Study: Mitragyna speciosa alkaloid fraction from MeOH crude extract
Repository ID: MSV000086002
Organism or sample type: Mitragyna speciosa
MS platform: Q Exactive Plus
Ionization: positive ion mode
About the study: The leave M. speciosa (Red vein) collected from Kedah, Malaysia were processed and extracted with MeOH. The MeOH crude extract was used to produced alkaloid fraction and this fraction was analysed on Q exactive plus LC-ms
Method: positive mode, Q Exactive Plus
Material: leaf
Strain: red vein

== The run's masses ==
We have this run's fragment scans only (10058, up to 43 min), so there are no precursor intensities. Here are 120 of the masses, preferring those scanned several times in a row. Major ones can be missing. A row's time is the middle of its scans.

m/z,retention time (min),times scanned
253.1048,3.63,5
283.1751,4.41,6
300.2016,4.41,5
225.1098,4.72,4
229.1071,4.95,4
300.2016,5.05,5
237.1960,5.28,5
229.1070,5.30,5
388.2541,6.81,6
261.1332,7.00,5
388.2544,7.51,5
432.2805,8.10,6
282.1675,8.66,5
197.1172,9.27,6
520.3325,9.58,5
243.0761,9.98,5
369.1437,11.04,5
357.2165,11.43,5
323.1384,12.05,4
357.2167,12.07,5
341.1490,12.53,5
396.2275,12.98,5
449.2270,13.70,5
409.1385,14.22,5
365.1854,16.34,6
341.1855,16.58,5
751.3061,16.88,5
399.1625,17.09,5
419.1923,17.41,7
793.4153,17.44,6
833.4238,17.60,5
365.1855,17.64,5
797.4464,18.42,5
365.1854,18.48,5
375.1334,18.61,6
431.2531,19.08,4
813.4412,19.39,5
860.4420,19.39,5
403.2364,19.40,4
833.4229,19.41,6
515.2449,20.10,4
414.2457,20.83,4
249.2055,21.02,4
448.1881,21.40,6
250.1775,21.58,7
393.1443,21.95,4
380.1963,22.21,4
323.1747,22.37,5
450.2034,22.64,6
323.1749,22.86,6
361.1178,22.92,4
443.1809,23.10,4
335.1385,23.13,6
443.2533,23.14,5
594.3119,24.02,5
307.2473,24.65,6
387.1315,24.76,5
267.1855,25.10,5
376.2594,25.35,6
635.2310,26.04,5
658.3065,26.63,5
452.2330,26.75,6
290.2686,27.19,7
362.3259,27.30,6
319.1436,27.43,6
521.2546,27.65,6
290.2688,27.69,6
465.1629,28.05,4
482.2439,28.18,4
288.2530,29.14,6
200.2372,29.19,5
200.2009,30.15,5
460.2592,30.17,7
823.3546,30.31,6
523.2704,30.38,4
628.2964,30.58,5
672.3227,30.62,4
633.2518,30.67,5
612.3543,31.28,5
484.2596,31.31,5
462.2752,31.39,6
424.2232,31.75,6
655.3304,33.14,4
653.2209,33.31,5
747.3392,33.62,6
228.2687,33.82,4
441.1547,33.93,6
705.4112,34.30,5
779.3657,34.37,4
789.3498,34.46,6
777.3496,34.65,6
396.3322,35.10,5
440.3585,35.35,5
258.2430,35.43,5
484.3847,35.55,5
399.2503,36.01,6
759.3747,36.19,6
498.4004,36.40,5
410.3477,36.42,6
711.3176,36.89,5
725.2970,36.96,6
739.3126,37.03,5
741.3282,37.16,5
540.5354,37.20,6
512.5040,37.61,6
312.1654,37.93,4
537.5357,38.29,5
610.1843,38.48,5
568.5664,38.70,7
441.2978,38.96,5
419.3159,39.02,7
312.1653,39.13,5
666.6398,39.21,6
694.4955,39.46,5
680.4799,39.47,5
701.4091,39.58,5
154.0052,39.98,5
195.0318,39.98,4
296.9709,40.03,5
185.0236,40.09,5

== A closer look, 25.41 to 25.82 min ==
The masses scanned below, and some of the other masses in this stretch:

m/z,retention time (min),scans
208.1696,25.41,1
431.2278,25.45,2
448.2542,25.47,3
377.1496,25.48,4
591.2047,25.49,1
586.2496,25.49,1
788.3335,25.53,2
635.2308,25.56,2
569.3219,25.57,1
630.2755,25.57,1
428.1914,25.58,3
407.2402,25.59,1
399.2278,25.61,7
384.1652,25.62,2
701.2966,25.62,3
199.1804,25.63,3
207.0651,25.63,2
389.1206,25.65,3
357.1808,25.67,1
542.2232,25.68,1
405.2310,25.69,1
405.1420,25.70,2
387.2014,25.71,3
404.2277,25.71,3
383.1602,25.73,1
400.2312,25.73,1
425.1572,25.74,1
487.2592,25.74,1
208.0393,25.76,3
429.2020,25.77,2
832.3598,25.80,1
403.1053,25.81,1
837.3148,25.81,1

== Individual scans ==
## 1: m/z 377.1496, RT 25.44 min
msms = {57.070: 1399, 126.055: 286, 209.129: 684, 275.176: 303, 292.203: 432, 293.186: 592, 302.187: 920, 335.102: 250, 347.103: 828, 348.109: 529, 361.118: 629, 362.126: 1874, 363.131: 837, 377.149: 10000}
Best ion formula, uncertain: C22H21N2O4+. This scan alone may not settle the call.
Fragment ions: m/z 57.070 C4H9+; m/z 126.055 C6H8NO2+; m/z 335.102 C19H15N2O4+; m/z 347.103 C20H15N2O4+; m/z 348.109 C20H16N2O4+•; m/z 361.118 C21H17N2O4+; m/z 362.126 C21H18N2O4+•; m/z 377.149 precursor

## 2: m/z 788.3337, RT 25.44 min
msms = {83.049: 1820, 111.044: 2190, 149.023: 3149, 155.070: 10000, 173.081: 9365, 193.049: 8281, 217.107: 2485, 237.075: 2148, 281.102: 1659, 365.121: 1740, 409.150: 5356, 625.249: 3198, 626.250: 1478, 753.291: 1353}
Low-mass fragments fit 83.049 C5H7O+.

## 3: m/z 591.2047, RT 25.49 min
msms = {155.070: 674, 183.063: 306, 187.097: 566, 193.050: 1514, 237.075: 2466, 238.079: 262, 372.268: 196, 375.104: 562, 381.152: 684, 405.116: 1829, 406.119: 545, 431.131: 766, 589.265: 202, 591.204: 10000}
Best ion formula, uncertain: C27H36NaO13+.
Fragment ions: m/z 155.070 C8H11O3+; m/z 183.063 C7H12NaO4+; m/z 187.097 C9H15O4+; m/z 193.050 C10H9O4+; m/z 237.075 C12H13O5+; m/z 375.104 C17H20NaO8+; m/z 381.152 C17H26NaO8+; m/z 405.116 C18H22NaO9+; m/z 591.204 precursor

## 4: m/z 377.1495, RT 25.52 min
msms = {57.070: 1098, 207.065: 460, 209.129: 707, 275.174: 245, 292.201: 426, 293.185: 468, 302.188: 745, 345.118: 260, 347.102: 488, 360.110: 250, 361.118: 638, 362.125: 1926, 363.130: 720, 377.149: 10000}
Best ion formula, uncertain: C22H21N2O4+. This scan alone may not settle the call.
Fragment ions: m/z 57.070 C4H9+; m/z 207.065 C11H11O4+; m/z 347.102 C20H15N2O4+; m/z 361.118 C21H17N2O4+; m/z 362.125 C21H18N2O4+•; m/z 377.149 precursor

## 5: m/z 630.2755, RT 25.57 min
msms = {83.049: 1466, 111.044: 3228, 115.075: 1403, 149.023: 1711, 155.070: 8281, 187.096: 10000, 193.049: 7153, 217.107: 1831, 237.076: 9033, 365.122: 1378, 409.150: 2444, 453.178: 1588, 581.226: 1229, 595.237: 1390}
C29H44NO14+; most likely C29H40O14 as [M+NH4]+. No structure assigned.
Fragment ions: m/z 83.049 C5H7O+; m/z 111.044 C6H7O2+; m/z 115.075 C6H11O2+; m/z 149.023 C8H5O3+; m/z 155.070 C8H11O3+; m/z 187.096 C9H15O4+; m/z 193.049 C10H9O4+; m/z 217.107 C10H17O5+; m/z 237.076 C12H13O5+; m/z 365.122 C18H21O8+; m/z 409.150 C20H25O9+; m/z 453.178 C22H29O10+; m/z 581.226 C28H37O13+; m/z 595.237 C29H39O13+

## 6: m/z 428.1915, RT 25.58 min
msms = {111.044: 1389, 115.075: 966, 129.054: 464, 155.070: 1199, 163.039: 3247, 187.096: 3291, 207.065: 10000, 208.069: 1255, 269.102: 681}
C20H30NO9+; most likely C20H26O9 as [M+NH4]+. No structure assigned.
Fragment ions: m/z 111.044 C6H7O2+; m/z 115.075 C6H11O2+; m/z 129.054 C6H9O3+; m/z 155.070 C8H11O3+; m/z 163.039 C9H7O3+; m/z 187.096 C9H15O4+; m/z 207.065 C11H11O4+; m/z 269.102 C13H17O6+

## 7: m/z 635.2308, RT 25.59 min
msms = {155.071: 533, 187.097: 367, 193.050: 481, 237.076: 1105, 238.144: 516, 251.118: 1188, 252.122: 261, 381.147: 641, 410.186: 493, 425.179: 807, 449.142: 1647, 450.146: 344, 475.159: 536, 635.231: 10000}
Comes out with scan 5, and together they fit one molecule, C29H40O14, as [M+NH4]+ there and [M+Na]+ here. So this ion is probably C29H40NaO14+.
Fragment ions: m/z 155.071 C8H11O3+; m/z 187.097 C9H15O4+; m/z 193.050 C10H9O4+; m/z 237.076 C12H13O5+; m/z 449.142 C20H26NaO10+; m/z 635.231 precursor

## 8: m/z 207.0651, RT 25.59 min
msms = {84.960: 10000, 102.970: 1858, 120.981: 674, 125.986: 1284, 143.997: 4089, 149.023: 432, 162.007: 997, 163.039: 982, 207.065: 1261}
Reads as calcium adduct ion (CaC5H15N2O4+).

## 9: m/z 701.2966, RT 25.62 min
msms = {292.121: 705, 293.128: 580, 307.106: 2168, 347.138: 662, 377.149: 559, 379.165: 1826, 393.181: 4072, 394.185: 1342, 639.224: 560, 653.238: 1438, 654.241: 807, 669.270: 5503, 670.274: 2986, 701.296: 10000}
Neutral losses: CH4O to 669.270. Ranked ion formulas (unconfirmed): C42H39F2N4O4+ 0.33.

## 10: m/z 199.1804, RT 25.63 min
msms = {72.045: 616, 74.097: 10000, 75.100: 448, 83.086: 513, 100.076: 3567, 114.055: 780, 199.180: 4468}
C11H23N2O+; most likely C11H22N2O as [M+H]+. No structure assigned. Likely class: Organic carbonic acids and derivatives.
Candidates for C11H22N2O [M+H]+, with the chance of each: 20% 3-cyclohexyl-1,1-diethylurea, CCN(CC)C(=O)NC1CCCCC1; 80% something else
Fragment ions: m/z 72.045 C3H6NO+; m/z 74.097 C4H12N+; m/z 83.086 C6H11+; m/z 100.076 C5H10NO+; m/z 199.180 precursor

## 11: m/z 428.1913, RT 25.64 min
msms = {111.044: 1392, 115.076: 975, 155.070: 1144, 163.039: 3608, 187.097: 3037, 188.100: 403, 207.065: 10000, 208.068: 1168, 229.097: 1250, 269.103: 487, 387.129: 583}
C20H30NO9+; most likely C20H26O9 as [M+NH4]+. No structure assigned.
Fragment ions: m/z 111.044 C6H7O2+; m/z 115.076 C6H11O2+; m/z 155.070 C8H11O3+; m/z 163.039 C9H7O3+; m/z 187.097 C9H15O4+; m/z 207.065 C11H11O4+; m/z 269.103 C13H17O6+

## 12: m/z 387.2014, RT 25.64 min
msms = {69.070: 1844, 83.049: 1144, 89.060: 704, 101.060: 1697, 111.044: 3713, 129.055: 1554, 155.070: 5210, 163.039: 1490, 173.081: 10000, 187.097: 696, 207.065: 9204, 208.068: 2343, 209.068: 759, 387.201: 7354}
[M+H]+ of C19H30O8; a weak lead is CC1(C)COC(=O)CCCCC(=O)OCCOC(=O)CCCCC(=O)OC1 or something close to it.
Candidates for C19H30O8 [M+H]+, with the chance of each: 43% CC1(C)COC(=O)CCCCC(=O)OCCOC(=O)CCCCC(=O)OC1; 57% something else
Fragment ions: m/z 69.070 C5H9+; m/z 83.049 C5H7O+; m/z 89.060 C4H9O2+; m/z 101.060 C5H9O2+; m/z 111.044 C6H7O2+; m/z 129.055 C6H9O3+; m/z 155.070 C8H11O3+; m/z 163.039 C9H7O3+; m/z 173.081 C8H13O4+; m/z 187.097 C9H15O4+; m/z 207.065 C11H11O4+; m/z 387.201 precursor

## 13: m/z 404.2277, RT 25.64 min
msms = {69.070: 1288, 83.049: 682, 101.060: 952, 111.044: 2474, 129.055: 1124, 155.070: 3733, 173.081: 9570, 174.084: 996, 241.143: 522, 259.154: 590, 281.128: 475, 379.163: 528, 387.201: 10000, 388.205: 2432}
Comes out with scan 12, and together they fit one molecule, C19H30O8, as [M+H]+ there and [M+NH4]+ here. [M+NH4]+ of C19H30O8; a weak lead is CC1(C)COC(=O)CCCCC(=O)OCCOC(=O)CCCCC(=O)OC1 or something close to it. Likely class: Carboxylic acids and derivatives.
Candidates for C19H30O8 [M+NH4]+, with the chance of each: 43% CC1(C)COC(=O)CCCCC(=O)OCCOC(=O)CCCCC(=O)OC1; 57% something else
Fragment ions: m/z 69.070 C5H9+; m/z 83.049 C5H7O+; m/z 101.060 C5H9O2+; m/z 111.044 C6H7O2+; m/z 129.055 C6H9O3+; m/z 155.070 C8H11O3+; m/z 173.081 C8H13O4+; m/z 241.143 C13H21O4+; m/z 259.154 C13H23O5+; m/z 387.201 C19H31O8+

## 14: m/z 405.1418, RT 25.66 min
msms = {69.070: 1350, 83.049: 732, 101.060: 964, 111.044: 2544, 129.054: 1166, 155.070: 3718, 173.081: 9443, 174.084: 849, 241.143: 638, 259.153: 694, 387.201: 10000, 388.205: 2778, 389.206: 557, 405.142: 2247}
C21H22N2NaO5+; most likely C21H22N2O5 as [M+Na]+. No structure assigned. This ion alone may not settle the call.
Fragment ions: m/z 69.070 C5H9+; m/z 83.049 C5H7O+; m/z 101.060 C5H9O2+; m/z 111.044 C6H7O2+; m/z 129.054 C6H9O3+; m/z 155.070 C8H11O3+; m/z 173.081 C8H13O4+; m/z 405.142 precursor

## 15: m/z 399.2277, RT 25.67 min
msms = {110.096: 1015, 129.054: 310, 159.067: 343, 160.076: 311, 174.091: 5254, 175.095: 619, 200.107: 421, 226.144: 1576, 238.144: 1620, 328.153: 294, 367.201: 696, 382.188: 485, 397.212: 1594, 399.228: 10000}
C23H30N2O4, [M+H]+: Mitragynine or an isomer (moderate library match). CCC1CN2CCc3c([nH]c4cccc(OC)c34)C2CC1C(=COC)C(=O)OC.
Fragment ions: m/z 110.096 C7H12N+; m/z 129.054 C6H9O3+; m/z 160.076 C10H10NO+; m/z 174.091 C11H12NO+; m/z 200.107 C13H14NO+; m/z 226.144 C12H20NO3+; m/z 238.144 C13H20NO3+; m/z 328.153 C19H22NO4+; m/z 367.201 C22H27N2O3+; m/z 399.228 precursor

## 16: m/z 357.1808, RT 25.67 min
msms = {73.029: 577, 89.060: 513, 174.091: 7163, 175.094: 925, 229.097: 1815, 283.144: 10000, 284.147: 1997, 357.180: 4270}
C20H25N2O4+; most likely C20H24N2O4 as [M+H]+. No structure assigned. Likely class: Indoles and derivatives.
Fragment ions: m/z 73.029 C3H5O2+; m/z 174.091 C11H12NO+; m/z 229.097 C13H13N2O2+; m/z 283.144 C17H19N2O2+; m/z 357.180 precursor

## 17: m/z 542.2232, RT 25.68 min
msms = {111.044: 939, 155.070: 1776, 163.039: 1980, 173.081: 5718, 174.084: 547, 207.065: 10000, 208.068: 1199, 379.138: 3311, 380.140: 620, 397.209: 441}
Best ion formula, uncertain: C25H36NO12+.
Fragment ions: m/z 111.044 C6H7O2+; m/z 155.070 C8H11O3+; m/z 163.039 C9H7O3+; m/z 173.081 C8H13O4+; m/z 207.065 C11H11O4+; m/z 379.138 C19H23O8+

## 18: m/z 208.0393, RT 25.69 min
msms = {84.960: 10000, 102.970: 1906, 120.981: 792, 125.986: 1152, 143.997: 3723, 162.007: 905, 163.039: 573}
Reads as calcium adduct ion (CaC7H10N3O2+).

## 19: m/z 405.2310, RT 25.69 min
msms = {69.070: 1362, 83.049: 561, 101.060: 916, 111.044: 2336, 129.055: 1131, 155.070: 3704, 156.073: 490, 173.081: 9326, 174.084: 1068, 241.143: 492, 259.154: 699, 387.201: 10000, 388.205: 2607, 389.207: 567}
C19H34NO8+; most likely C19H30O8 as [M+NH4]+. No structure assigned. What was isolated is the M+1 isotope of that ion.

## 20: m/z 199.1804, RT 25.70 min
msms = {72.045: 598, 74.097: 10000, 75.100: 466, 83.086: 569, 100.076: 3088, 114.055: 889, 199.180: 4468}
C11H23N2O+; most likely C11H22N2O as [M+H]+. No structure assigned.
Candidates for C11H22N2O [M+H]+, with the chance of each: 20% 3-cyclohexyl-1,1-diethylurea, CCN(CC)C(=O)NC1CCCCC1; 80% something else
Fragment ions: m/z 72.045 C3H6NO+; m/z 74.097 C4H12N+; m/z 83.086 C6H11+; m/z 100.076 C5H10NO+; m/z 199.180 precursor

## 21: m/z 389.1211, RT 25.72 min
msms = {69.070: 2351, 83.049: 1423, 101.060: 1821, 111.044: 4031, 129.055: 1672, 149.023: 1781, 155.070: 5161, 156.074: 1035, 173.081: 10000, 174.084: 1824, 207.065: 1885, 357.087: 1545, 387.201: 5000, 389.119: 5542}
Low-mass fragments fit 101.060 C5H9O2+, 69.070 C5H9+.

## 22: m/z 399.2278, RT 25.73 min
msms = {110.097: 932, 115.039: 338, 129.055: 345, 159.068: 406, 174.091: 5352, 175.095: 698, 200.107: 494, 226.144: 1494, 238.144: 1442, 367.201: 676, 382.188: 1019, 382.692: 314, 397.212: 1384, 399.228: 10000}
[M+H]+ of C23H30N2O4. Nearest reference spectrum Mitragynine, CCC1CN2CCc3c([nH]c4cccc(OC)c34)C2CC1C(=COC)C(=O)OC; the fit is partial, so an isomer is as likely. Compound class: Corynanthean-type alkaloids.
Fragment ions: m/z 110.097 C7H12N+; m/z 129.055 C6H9O3+; m/z 174.091 C11H12NO+; m/z 200.107 C13H14NO+; m/z 226.144 C12H20NO3+; m/z 238.144 C13H20NO3+; m/z 367.201 C22H27N2O3+; m/z 399.228 precursor

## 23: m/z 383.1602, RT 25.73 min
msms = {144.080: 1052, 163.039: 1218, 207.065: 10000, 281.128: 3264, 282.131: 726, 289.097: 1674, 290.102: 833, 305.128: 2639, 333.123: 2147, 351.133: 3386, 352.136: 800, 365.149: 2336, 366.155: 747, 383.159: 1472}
C21H23N2O5+; most likely C21H22N2O5 as [M+H]+. No structure assigned.
Fragment ions: m/z 144.080 C10H10N+; m/z 163.039 C9H7O3+; m/z 207.065 C11H11O4+; m/z 281.128 C17H17N2O2+; m/z 289.097 C18H13N2O2+; m/z 305.128 C19H17N2O2+; m/z 333.123 C20H17N2O3+; m/z 351.133 C20H19N2O4+; m/z 365.149 C21H21N2O4+; m/z 383.159 precursor

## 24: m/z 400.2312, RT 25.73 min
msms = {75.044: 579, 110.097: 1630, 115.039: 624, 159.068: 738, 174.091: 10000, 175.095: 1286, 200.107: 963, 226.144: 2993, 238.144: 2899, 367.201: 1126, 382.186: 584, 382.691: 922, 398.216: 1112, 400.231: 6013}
Likely Mitragynine, CCC1CN2CCc3c([nH]c4cccc(OC)c34)C2CC1C(=COC)C(=O)OC (C23H30N2O4, [M+H]+). What was isolated is the M+1 isotope of that ion.

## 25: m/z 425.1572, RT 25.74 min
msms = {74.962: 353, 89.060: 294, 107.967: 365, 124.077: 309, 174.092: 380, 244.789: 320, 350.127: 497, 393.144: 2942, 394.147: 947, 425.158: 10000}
Elutes with scan 12, and together they fit one molecule, C19H30O8, as [M+H]+ there and [M+K]+ here. So this ion is probably C19H30KO8+.

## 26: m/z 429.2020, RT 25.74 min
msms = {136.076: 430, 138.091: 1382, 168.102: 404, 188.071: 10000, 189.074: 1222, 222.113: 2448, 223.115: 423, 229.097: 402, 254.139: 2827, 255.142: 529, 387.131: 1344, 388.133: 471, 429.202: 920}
C23H29N2O6+; most likely C23H28N2O6 as [M+H]+. No structure assigned.
Fragment ions: m/z 136.076 C8H10NO+; m/z 138.091 C8H12NO+; m/z 168.102 C9H14NO2+; m/z 188.071 C11H10NO2+; m/z 222.113 C12H16NO3+; m/z 229.097 C13H13N2O2+; m/z 254.139 C13H20NO4+; m/z 429.202 precursor

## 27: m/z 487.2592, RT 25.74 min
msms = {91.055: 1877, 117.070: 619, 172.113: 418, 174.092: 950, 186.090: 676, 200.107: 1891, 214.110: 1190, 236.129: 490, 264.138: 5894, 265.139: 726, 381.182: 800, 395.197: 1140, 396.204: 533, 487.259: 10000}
Low-mass fragments fit 172.113 C12H14N+, 117.070 C9H9+, 91.055 C7H7+. Often a marker: 91.055 (benzyl or tropylium); isomers are possible. Ranked ion formulas (unconfirmed): C30H35N2O4+ 0.24.

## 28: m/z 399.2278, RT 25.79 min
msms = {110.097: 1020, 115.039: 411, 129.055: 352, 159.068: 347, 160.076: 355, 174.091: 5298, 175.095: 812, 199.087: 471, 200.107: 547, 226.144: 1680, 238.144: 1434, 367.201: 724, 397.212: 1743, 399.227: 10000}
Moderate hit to Mitragynine, CCC1CN2CCc3c([nH]c4cccc(OC)c34)C2CC1C(=COC)C(=O)OC; C23H30N2O4 as [M+H]+. The formula is firmer than the structure. Class: Corynanthean-type alkaloids.
Fragment ions: m/z 110.097 C7H12N+; m/z 129.055 C6H9O3+; m/z 160.076 C10H10NO+; m/z 174.091 C11H12NO+; m/z 200.107 C13H14NO+; m/z 226.144 C12H20NO3+; m/z 238.144 C13H20NO3+; m/z 367.201 C22H27N2O3+; m/z 399.227 precursor

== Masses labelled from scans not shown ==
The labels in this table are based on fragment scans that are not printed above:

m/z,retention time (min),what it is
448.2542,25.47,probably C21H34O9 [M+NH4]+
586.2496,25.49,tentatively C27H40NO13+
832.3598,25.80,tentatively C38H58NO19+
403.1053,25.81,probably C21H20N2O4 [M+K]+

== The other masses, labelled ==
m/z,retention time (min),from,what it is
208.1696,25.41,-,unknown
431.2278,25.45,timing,probably [M+H]+ of the molecule that gives 448.2542 (C21H34O9)
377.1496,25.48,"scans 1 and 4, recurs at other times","tentatively C22H21N2O4+ (perhaps background, or a peak's tail)"
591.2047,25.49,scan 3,tentatively C27H36NaO13+
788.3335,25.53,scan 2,unknown
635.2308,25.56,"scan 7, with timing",probably [M+Na]+ of the molecule that gives 630.2755 (C29H40O14)
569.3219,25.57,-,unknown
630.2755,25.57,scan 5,probably C29H40O14 [M+NH4]+
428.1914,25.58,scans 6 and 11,probably C20H26O9 [M+NH4]+
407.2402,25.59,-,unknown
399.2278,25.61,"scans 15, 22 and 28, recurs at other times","tentatively Mitragynine or an isomer, C23H30N2O4 [M+H]+ (perhaps background, or a peak's tail)"
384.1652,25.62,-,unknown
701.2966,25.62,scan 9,unknown
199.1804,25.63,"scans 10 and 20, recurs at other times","probably C11H22N2O [M+H]+ (perhaps background, or a peak's tail)"
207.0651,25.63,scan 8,probably a calcium adduct ion
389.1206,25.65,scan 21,unknown
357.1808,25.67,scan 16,probably C20H24N2O4 [M+H]+
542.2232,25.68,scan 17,tentatively C25H36NO12+
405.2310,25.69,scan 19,perhaps an isotope peak of C19H34NO8+
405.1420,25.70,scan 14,probably C21H22N2O5 [M+Na]+
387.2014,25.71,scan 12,"tentatively CC1(C)COC(=O)CCCCC(=O)OCCOC(=O)CCCCC(=O)OC1 or an isomer, C19H30O8 [M+H]+, usually a lab contaminant"
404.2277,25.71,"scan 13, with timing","probably [M+NH4]+ of the molecule that gives 387.2014 (tentatively CC1(C)COC(=O)CCCCC(=O)OCCOC(=O)CCCCC(=O)OC1 or an isomer), usually a lab contaminant"
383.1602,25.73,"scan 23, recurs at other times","probably C21H22N2O5 [M+H]+ (perhaps background, or a peak's tail)"
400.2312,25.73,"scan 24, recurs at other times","perhaps an isotope peak of C23H31N2O4+ (perhaps background, or a peak's tail)"
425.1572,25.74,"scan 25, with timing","probably [M+K]+ of the molecule that gives 387.2014 (tentatively CC1(C)COC(=O)CCCCC(=O)OCCOC(=O)CCCCC(=O)OC1 or an isomer), usually a lab contaminant"
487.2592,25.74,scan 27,unknown
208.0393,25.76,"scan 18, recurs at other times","probably a calcium adduct ion (perhaps background, or a peak's tail)"
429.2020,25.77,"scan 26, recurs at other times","probably C23H28N2O6 [M+H]+ (perhaps background, or a peak's tail)"
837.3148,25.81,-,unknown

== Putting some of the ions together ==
- At 25.47 min, 2 masses probably come from one molecule, C21H34O9: 448.2542 [M+NH4]+ and 431.2278 [M+H]+.
- At 25.57 min, 2 masses probably come from one molecule, C29H40O14: 630.2755 [M+NH4]+ and 635.2308 [M+Na]+.
- At 25.71 min, 3 masses probably come from one molecule, tentatively CC1(C)COC(=O)CCCCC(=O)OCCOC(=O)CCCCC(=O)OC1 or an isomer (C19H30O8), usually a lab contaminant: 387.2014 [M+H]+, 404.2277 [M+NH4]+ and 425.1572 [M+K]+.